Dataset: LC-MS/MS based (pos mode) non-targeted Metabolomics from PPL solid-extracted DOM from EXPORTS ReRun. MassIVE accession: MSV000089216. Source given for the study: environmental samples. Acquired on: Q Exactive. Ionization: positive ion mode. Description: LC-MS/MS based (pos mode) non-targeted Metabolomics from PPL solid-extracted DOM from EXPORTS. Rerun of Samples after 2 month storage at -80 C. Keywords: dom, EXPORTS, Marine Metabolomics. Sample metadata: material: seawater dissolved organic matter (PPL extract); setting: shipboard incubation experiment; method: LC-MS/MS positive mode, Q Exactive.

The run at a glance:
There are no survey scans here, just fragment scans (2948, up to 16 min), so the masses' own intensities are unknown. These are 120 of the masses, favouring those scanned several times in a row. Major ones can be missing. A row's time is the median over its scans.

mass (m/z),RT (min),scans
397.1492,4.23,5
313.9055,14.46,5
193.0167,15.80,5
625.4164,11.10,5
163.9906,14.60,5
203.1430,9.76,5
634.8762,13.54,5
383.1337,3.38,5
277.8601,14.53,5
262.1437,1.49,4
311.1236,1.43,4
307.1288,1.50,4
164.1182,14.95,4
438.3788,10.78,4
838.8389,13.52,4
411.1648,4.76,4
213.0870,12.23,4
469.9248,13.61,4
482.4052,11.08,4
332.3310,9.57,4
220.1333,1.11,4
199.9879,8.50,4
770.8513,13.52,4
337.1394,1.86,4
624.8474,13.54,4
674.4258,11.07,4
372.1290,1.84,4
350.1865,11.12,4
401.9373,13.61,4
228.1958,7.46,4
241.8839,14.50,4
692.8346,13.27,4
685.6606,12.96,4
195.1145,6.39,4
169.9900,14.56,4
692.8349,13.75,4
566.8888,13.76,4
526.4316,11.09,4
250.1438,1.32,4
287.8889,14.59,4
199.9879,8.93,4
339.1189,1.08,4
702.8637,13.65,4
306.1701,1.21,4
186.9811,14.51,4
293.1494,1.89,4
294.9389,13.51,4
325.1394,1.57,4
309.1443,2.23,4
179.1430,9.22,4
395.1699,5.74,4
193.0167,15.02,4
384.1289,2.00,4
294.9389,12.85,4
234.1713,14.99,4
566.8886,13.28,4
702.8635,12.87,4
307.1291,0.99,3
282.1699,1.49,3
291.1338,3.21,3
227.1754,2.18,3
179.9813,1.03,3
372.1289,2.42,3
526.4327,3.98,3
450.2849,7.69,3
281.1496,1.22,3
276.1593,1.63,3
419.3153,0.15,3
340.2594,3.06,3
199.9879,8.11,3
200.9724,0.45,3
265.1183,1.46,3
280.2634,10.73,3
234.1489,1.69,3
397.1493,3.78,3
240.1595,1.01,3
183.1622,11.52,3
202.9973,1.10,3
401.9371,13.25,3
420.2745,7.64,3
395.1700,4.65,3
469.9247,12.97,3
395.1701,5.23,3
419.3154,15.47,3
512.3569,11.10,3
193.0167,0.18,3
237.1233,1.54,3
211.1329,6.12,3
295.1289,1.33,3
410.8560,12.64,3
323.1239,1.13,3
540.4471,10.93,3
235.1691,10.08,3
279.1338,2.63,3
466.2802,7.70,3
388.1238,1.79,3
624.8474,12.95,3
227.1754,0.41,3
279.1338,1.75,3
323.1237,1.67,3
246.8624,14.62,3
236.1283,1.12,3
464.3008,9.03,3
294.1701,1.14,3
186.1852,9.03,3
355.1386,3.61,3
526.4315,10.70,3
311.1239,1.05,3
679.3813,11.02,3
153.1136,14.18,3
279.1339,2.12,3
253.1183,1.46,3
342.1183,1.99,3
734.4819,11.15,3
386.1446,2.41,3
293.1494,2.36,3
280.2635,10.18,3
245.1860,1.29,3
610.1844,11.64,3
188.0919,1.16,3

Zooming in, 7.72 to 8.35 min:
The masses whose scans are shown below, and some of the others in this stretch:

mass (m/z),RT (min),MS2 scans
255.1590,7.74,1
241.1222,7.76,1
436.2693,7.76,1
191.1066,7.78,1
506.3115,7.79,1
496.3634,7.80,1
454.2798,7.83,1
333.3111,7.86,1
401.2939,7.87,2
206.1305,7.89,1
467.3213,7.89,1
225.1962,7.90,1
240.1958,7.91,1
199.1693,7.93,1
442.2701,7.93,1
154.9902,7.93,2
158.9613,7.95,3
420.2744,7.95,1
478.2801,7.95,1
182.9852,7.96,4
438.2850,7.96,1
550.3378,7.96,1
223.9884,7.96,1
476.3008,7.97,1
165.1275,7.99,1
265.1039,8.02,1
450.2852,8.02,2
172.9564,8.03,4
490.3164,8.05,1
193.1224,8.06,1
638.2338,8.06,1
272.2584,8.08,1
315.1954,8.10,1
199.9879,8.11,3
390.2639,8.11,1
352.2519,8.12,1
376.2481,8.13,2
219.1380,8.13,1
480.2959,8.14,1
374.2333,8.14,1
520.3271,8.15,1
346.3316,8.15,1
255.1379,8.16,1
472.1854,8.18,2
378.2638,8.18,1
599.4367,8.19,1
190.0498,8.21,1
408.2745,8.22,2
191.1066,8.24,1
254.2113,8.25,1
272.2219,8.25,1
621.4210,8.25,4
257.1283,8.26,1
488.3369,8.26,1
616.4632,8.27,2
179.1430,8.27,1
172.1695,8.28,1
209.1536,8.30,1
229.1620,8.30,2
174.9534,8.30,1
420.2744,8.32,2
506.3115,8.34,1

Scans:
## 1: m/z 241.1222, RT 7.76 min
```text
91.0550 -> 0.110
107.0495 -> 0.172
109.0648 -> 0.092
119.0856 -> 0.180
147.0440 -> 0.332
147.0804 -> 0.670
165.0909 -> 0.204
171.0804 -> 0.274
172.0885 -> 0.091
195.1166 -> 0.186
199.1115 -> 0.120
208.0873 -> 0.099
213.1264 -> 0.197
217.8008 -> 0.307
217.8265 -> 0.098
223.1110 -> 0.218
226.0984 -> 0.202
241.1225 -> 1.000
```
The ion is C16H17O2+.
Peak formulas, by exact mass:
  91.0550: C7H7+
  107.0495: C7H7O+
  109.0648: C7H9O+
  119.0856: C9H11+
  147.0440: C9H7O2+ (loss of C7H10)
  147.0804: C10H11O+ (loss of C6H6O)
  165.0909: C10H13O2+ (loss of C6H4)
  171.0804: C12H11O+ (loss of C4H6O)
  172.0885: C12H12O+•
  195.1166: C15H15+ (loss of CH2O2)
  199.1115: C14H15O+ (loss of C2H2O)
  226.0984: C15H14O2+•
  241.1225: C16H17O2+ (precursor)

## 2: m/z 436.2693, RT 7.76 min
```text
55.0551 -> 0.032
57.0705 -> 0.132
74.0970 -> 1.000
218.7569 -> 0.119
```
Ion formula probably C24H38NO6+. A better scan would help confirm this.
Peak formulas, by exact mass:
  57.0705: C4H9+
  74.0970: C4H12N+

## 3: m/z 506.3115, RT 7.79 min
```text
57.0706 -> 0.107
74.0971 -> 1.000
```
Ion formula probably C28H44NO7+. A better scan would help confirm this.
Peak formulas, by exact mass:
  57.0706: C4H9+
  74.0971: C4H12N+

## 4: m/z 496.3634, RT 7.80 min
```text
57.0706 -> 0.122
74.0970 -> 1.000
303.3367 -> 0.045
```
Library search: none. Formula candidates: C28H50NO6+, score 0.61. Top candidate: [M+H]+ of C28H49NO6. If C28H50NO6+: assigned product ions: 74.0970 C4H12N+, 57.0706 C4H9+.

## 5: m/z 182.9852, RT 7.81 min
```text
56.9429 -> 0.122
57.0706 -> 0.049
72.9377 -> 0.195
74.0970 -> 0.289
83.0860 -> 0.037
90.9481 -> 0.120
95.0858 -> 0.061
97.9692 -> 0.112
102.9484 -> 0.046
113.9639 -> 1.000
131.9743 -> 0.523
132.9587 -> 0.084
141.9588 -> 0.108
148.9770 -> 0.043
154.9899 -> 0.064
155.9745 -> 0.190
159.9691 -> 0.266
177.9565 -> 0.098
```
Likely inorganic or metal-containing ion.

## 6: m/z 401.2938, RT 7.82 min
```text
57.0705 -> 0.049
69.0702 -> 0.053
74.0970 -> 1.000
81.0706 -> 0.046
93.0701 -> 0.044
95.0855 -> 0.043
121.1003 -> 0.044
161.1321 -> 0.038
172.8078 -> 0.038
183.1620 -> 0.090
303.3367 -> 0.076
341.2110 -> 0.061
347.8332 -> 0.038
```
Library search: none. No confident formula. Fragments with one fitting formula: 74.0970 C4H12N+, 69.0702 C5H9+.

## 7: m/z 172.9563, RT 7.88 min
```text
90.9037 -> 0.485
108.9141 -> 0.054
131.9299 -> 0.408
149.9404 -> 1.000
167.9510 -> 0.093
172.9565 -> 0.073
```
Likely inorganic or metal-containing ion.

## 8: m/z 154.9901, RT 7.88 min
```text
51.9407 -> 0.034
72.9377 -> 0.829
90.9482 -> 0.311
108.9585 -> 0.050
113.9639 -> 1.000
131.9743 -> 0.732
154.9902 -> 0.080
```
Likely inorganic or metal-containing ion.

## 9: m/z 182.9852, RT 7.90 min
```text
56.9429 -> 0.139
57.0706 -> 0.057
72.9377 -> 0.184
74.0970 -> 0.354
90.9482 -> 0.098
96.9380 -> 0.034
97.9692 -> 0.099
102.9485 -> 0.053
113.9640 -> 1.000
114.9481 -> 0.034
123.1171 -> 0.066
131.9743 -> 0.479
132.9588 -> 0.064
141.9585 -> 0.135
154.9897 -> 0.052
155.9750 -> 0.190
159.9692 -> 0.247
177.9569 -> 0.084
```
Likely inorganic or metal-containing ion.

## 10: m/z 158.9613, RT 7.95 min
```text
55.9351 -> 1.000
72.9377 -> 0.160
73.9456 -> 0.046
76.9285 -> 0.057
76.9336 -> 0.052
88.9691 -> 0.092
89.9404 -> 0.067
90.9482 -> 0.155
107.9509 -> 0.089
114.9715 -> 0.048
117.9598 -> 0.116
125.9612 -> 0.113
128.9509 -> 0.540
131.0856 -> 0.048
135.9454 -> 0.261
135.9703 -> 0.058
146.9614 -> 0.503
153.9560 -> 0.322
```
Likely salt cluster ion.

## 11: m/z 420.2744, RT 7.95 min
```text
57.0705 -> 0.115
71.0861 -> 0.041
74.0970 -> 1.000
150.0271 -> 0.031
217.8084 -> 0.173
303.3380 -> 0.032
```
Ion formula probably C24H38NO5+. This ion alone may not settle the call.
Peak formulas, by exact mass:
  57.0705: C4H9+
  71.0861: C5H11+
  74.0970: C4H12N+

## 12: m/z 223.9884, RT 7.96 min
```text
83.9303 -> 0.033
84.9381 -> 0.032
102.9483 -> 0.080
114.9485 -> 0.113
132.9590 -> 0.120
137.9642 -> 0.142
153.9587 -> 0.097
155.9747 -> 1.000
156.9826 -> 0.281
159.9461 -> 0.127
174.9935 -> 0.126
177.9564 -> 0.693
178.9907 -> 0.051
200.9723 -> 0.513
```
Likely inorganic or metal-containing ion.

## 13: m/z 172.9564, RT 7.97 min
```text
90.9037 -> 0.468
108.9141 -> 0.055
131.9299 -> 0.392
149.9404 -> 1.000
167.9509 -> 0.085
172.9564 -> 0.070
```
Likely inorganic or metal-containing ion.

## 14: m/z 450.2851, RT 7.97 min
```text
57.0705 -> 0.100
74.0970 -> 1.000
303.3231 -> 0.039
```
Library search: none. Formula candidates: C25H40NO6+, score 0.65. If C25H40NO6+: assigned ions: 74.0970 C4H12N+, 57.0705 C4H9+.

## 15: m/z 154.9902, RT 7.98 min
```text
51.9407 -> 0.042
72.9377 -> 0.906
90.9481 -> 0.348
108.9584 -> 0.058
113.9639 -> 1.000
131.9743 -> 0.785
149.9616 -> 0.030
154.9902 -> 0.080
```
Likely inorganic or metal-containing ion.

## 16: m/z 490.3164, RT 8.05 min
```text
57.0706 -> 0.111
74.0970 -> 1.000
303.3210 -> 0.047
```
Ion formula probably C28H44NO6+. A better scan would help confirm this.
Peak formulas, by exact mass:
  57.0706: C4H9+
  74.0970: C4H12N+
Ranked candidates for C28H43NO6 [M+H]+:
  C=C1CCC2C(C)(COC(C)=O)C(OC(C)=O)CCC2(C)C1CC(NCCCC)C1=CCOC1=O 12%
  other 88%

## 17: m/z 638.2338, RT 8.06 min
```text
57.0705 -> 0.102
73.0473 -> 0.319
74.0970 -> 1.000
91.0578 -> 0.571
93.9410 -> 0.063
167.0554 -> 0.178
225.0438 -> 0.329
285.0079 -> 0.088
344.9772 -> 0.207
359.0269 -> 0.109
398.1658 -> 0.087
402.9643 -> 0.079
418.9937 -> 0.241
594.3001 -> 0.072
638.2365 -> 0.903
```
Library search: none. No confident formula. Fragments with one fitting formula: 74.0970 C4H12N+, 57.0705 C4H9+.

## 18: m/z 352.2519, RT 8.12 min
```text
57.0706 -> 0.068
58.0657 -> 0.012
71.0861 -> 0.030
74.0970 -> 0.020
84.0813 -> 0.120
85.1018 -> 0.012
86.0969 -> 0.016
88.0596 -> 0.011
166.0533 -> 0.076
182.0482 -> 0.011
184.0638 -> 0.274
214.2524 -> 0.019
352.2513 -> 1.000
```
The ion is C17H38NO4S+.
Peak formulas, by exact mass:
  57.0706: C4H9+
  58.0657: C3H8N+
  71.0861: C5H11+
  74.0970: C4H12N+
  84.0813: C5H10N+
  85.1018: C6H13+
  86.0969: C5H12N+
  166.0533: C5H12NO3S+
  182.0482: C5H12NO4S+
  184.0638: C5H14NO4S+
  352.2513: C17H38NO4S+ (precursor)

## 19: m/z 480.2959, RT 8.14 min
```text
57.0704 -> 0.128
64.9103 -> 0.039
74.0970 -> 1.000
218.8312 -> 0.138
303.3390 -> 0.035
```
Ion formula probably C26H42NO7+. This ion alone may not settle the call.
Peak formulas, by exact mass:
  57.0704: C4H9+
  74.0970: C4H12N+

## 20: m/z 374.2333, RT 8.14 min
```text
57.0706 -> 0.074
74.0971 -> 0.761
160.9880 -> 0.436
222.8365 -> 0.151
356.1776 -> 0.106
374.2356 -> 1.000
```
The ion is C17H37NNaO4S+. This ion alone may not settle the call.
Peak formulas, by exact mass:
  57.0706: C4H9+
  74.0971: C4H12N+
  160.9880: C3H6NaO4S+
  374.2356: C17H37NNaO4S+ (precursor)

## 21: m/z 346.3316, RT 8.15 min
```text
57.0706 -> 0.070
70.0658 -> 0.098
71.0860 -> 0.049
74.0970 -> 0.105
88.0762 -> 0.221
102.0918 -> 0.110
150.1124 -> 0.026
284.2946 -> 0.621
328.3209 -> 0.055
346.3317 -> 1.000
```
[M+H]+ of C20H43NO3; a weak lead is 2-[2-(2-hydroxyethoxy)ethyl-tetradecylamino]ethanol, CCCCCCCCCCCCCCN(CCO)CCOCCO or something close to it.
Peak formulas, by exact mass:
  57.0706: C4H9+
  70.0658: C4H8N+
  71.0860: C5H11+
  74.0970: C4H12N+
  88.0762: C4H10NO+
  102.0918: C5H12NO+
  150.1124: C6H16NO3+
  284.2946: C18H38NO+ (loss of C2H6O2)
  346.3317: C20H44NO3+ (precursor)

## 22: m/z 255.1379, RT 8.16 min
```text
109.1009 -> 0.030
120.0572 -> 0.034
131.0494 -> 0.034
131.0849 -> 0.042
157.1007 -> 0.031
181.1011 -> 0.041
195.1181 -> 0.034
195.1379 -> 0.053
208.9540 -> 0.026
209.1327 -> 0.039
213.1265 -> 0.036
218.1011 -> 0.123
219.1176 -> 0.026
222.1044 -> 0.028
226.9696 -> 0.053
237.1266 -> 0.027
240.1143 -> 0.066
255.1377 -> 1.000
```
Ion formula probably C17H19O2+.
Peak formulas, by exact mass:
  109.1009: C8H13+
  120.0572: C8H8O+•
  131.0494: C9H7O+
  131.0849: C10H11+
  157.1007: C12H13+ (loss of C5H6O2)
  181.1011: C14H13+ (loss of C3H6O2)
  195.1181: C15H15+ (loss of C2H4O2)
  209.1327: C16H17+ (loss of CH2O2)
  219.1176: C17H15+ (loss of 2 H2O)
  222.1044: C16H14O+•
  240.1143: C16H16O2+•
  255.1377: C17H19O2+ (precursor)

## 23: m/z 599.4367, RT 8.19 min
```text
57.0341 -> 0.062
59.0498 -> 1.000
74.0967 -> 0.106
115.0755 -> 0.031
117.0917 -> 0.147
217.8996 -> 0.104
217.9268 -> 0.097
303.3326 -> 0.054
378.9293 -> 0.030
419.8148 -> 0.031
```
[M+H]+ of C30H62O11; a weak lead is PPG (10), CC(O)COC(C)COC(C)COC(C)COC(C)COC(C)COC(C)COC(C)COC(C)COC(C)CO or something close to it. This ion alone may not settle the call.
Peak formulas, by exact mass:
  57.0341: C3H5O+
  59.0498: C3H7O+
  117.0917: C6H13O2+

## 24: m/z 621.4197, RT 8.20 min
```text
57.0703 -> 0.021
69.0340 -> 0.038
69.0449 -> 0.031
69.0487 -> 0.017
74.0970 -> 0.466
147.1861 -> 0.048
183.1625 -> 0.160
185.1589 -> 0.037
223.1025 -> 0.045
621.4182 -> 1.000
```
The ion is C30H62NaO11+. This ion alone may not settle the call.

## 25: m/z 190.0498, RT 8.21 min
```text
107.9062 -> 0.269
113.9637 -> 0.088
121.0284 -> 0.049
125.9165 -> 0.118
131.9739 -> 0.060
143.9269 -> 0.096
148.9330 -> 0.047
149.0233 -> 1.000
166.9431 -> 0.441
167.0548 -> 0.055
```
Ion formula probably C10H8NO3+.
Peak formulas, by exact mass:
  121.0284: C7H5O2+ (loss of C3H3NO)
  149.0233: C8H5O3+ (loss of C2H3N)

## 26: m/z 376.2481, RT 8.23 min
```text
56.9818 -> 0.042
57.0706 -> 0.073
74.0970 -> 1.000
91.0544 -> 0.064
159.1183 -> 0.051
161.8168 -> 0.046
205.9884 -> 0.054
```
The ion is C22H34NO4+.
Peak formulas, by exact mass:
  57.0706: C4H9+
  74.0970: C4H12N+
  91.0544: C7H7+

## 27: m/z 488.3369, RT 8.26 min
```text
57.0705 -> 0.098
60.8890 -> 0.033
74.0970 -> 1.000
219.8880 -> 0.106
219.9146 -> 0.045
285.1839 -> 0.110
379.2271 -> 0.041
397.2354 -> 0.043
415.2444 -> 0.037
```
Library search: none. No confident formula. Fragments with one fitting formula: 74.0970 C4H12N+, 57.0705 C4H9+.

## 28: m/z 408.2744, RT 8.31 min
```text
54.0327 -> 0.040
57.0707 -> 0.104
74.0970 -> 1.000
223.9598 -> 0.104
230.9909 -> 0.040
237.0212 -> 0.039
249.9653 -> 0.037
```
Ion formula probably C23H38NO5+.
Peak formulas, by exact mass:
  57.0707: C4H9+
  74.0970: C4H12N+
Ranked candidates for C23H34O5 [M+NH4]+:
  Mevastatin, CCC(C)C(=O)OC1CCC=C2C=CC(C)C(CCC3CC(O)CC(=O)O3)C21 13%
  other 87%

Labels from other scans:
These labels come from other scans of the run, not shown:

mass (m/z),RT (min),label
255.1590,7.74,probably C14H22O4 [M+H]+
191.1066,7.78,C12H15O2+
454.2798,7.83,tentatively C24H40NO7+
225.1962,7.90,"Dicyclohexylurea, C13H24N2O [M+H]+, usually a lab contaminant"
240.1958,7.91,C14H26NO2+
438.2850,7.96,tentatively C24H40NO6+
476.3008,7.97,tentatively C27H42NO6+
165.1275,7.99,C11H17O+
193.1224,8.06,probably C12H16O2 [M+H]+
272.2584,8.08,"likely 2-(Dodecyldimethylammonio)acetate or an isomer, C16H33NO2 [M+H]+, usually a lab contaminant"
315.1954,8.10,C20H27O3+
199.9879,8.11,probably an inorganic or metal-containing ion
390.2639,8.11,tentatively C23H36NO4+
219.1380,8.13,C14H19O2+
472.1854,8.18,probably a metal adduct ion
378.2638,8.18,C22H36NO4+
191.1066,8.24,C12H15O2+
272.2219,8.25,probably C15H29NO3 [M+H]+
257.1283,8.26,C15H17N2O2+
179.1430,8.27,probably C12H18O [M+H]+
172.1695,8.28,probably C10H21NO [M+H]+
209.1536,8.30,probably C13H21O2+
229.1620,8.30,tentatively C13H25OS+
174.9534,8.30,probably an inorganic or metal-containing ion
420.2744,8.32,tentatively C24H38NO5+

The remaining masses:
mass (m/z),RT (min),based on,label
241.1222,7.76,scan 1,C16H17O2+
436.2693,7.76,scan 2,tentatively C24H38NO6+
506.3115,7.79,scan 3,tentatively C28H44NO7+
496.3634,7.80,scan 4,unknown
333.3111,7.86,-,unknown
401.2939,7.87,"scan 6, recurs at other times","unknown (perhaps background, or a peak's tail)"
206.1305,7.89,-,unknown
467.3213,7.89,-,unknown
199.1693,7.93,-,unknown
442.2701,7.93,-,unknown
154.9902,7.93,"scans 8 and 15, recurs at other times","probably an inorganic or metal-containing ion (perhaps background, or a peak's tail)"
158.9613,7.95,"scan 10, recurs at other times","probably a salt cluster ion (perhaps background, or a peak's tail)"
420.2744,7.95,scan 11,tentatively C24H38NO5+
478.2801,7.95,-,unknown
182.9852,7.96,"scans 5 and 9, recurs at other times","probably an inorganic or metal-containing ion (perhaps background, or a peak's tail)"
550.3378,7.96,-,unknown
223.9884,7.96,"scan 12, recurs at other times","probably an inorganic or metal-containing ion (perhaps background, or a peak's tail)"
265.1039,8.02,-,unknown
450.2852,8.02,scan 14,unknown
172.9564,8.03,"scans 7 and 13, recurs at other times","probably an inorganic or metal-containing ion (perhaps background, or a peak's tail)"
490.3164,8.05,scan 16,tentatively C28H44NO6+
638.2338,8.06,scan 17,unknown
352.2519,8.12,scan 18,C17H38NO4S+
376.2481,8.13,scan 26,C22H34NO4+
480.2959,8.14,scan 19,tentatively C26H42NO7+
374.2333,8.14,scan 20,probably C17H37NNaO4S+
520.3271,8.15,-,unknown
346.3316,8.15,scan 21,"tentatively 2-[2-(2-hydroxyethoxy)ethyl-tetradecylamino]ethanol or an isomer, C20H43NO3 [M+H]+, usually a lab contaminant"
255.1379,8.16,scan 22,tentatively C17H19O2+
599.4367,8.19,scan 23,"tentatively PPG (10) or an isomer, C30H62O11 [M+H]+, usually a lab contaminant"
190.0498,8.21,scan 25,tentatively C10H8NO3+
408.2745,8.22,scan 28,tentatively C23H38NO5+
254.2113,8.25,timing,probably [M+H-H2O]+ of the molecule that gives 272.2219 (C15H29NO3)
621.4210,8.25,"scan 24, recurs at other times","probably C30H62NaO11+ (perhaps background, or a peak's tail)"
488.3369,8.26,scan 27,unknown
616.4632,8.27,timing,"probably [M+NH4]+ of the molecule that gives 599.4367 (tentatively PPG (10) or an isomer), usually a lab contaminant"
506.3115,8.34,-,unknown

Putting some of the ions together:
- At 8.19 min, 2 masses probably come from one molecule, tentatively PPG (10) or an isomer (C30H62O11), usually a lab contaminant: 599.4367 [M+H]+ and 616.4632 [M+NH4]+.
- At 8.25 min, 2 masses probably come from one molecule, C15H29NO3: 272.2219 [M+H]+ and 254.2113 [M+H-H2O]+.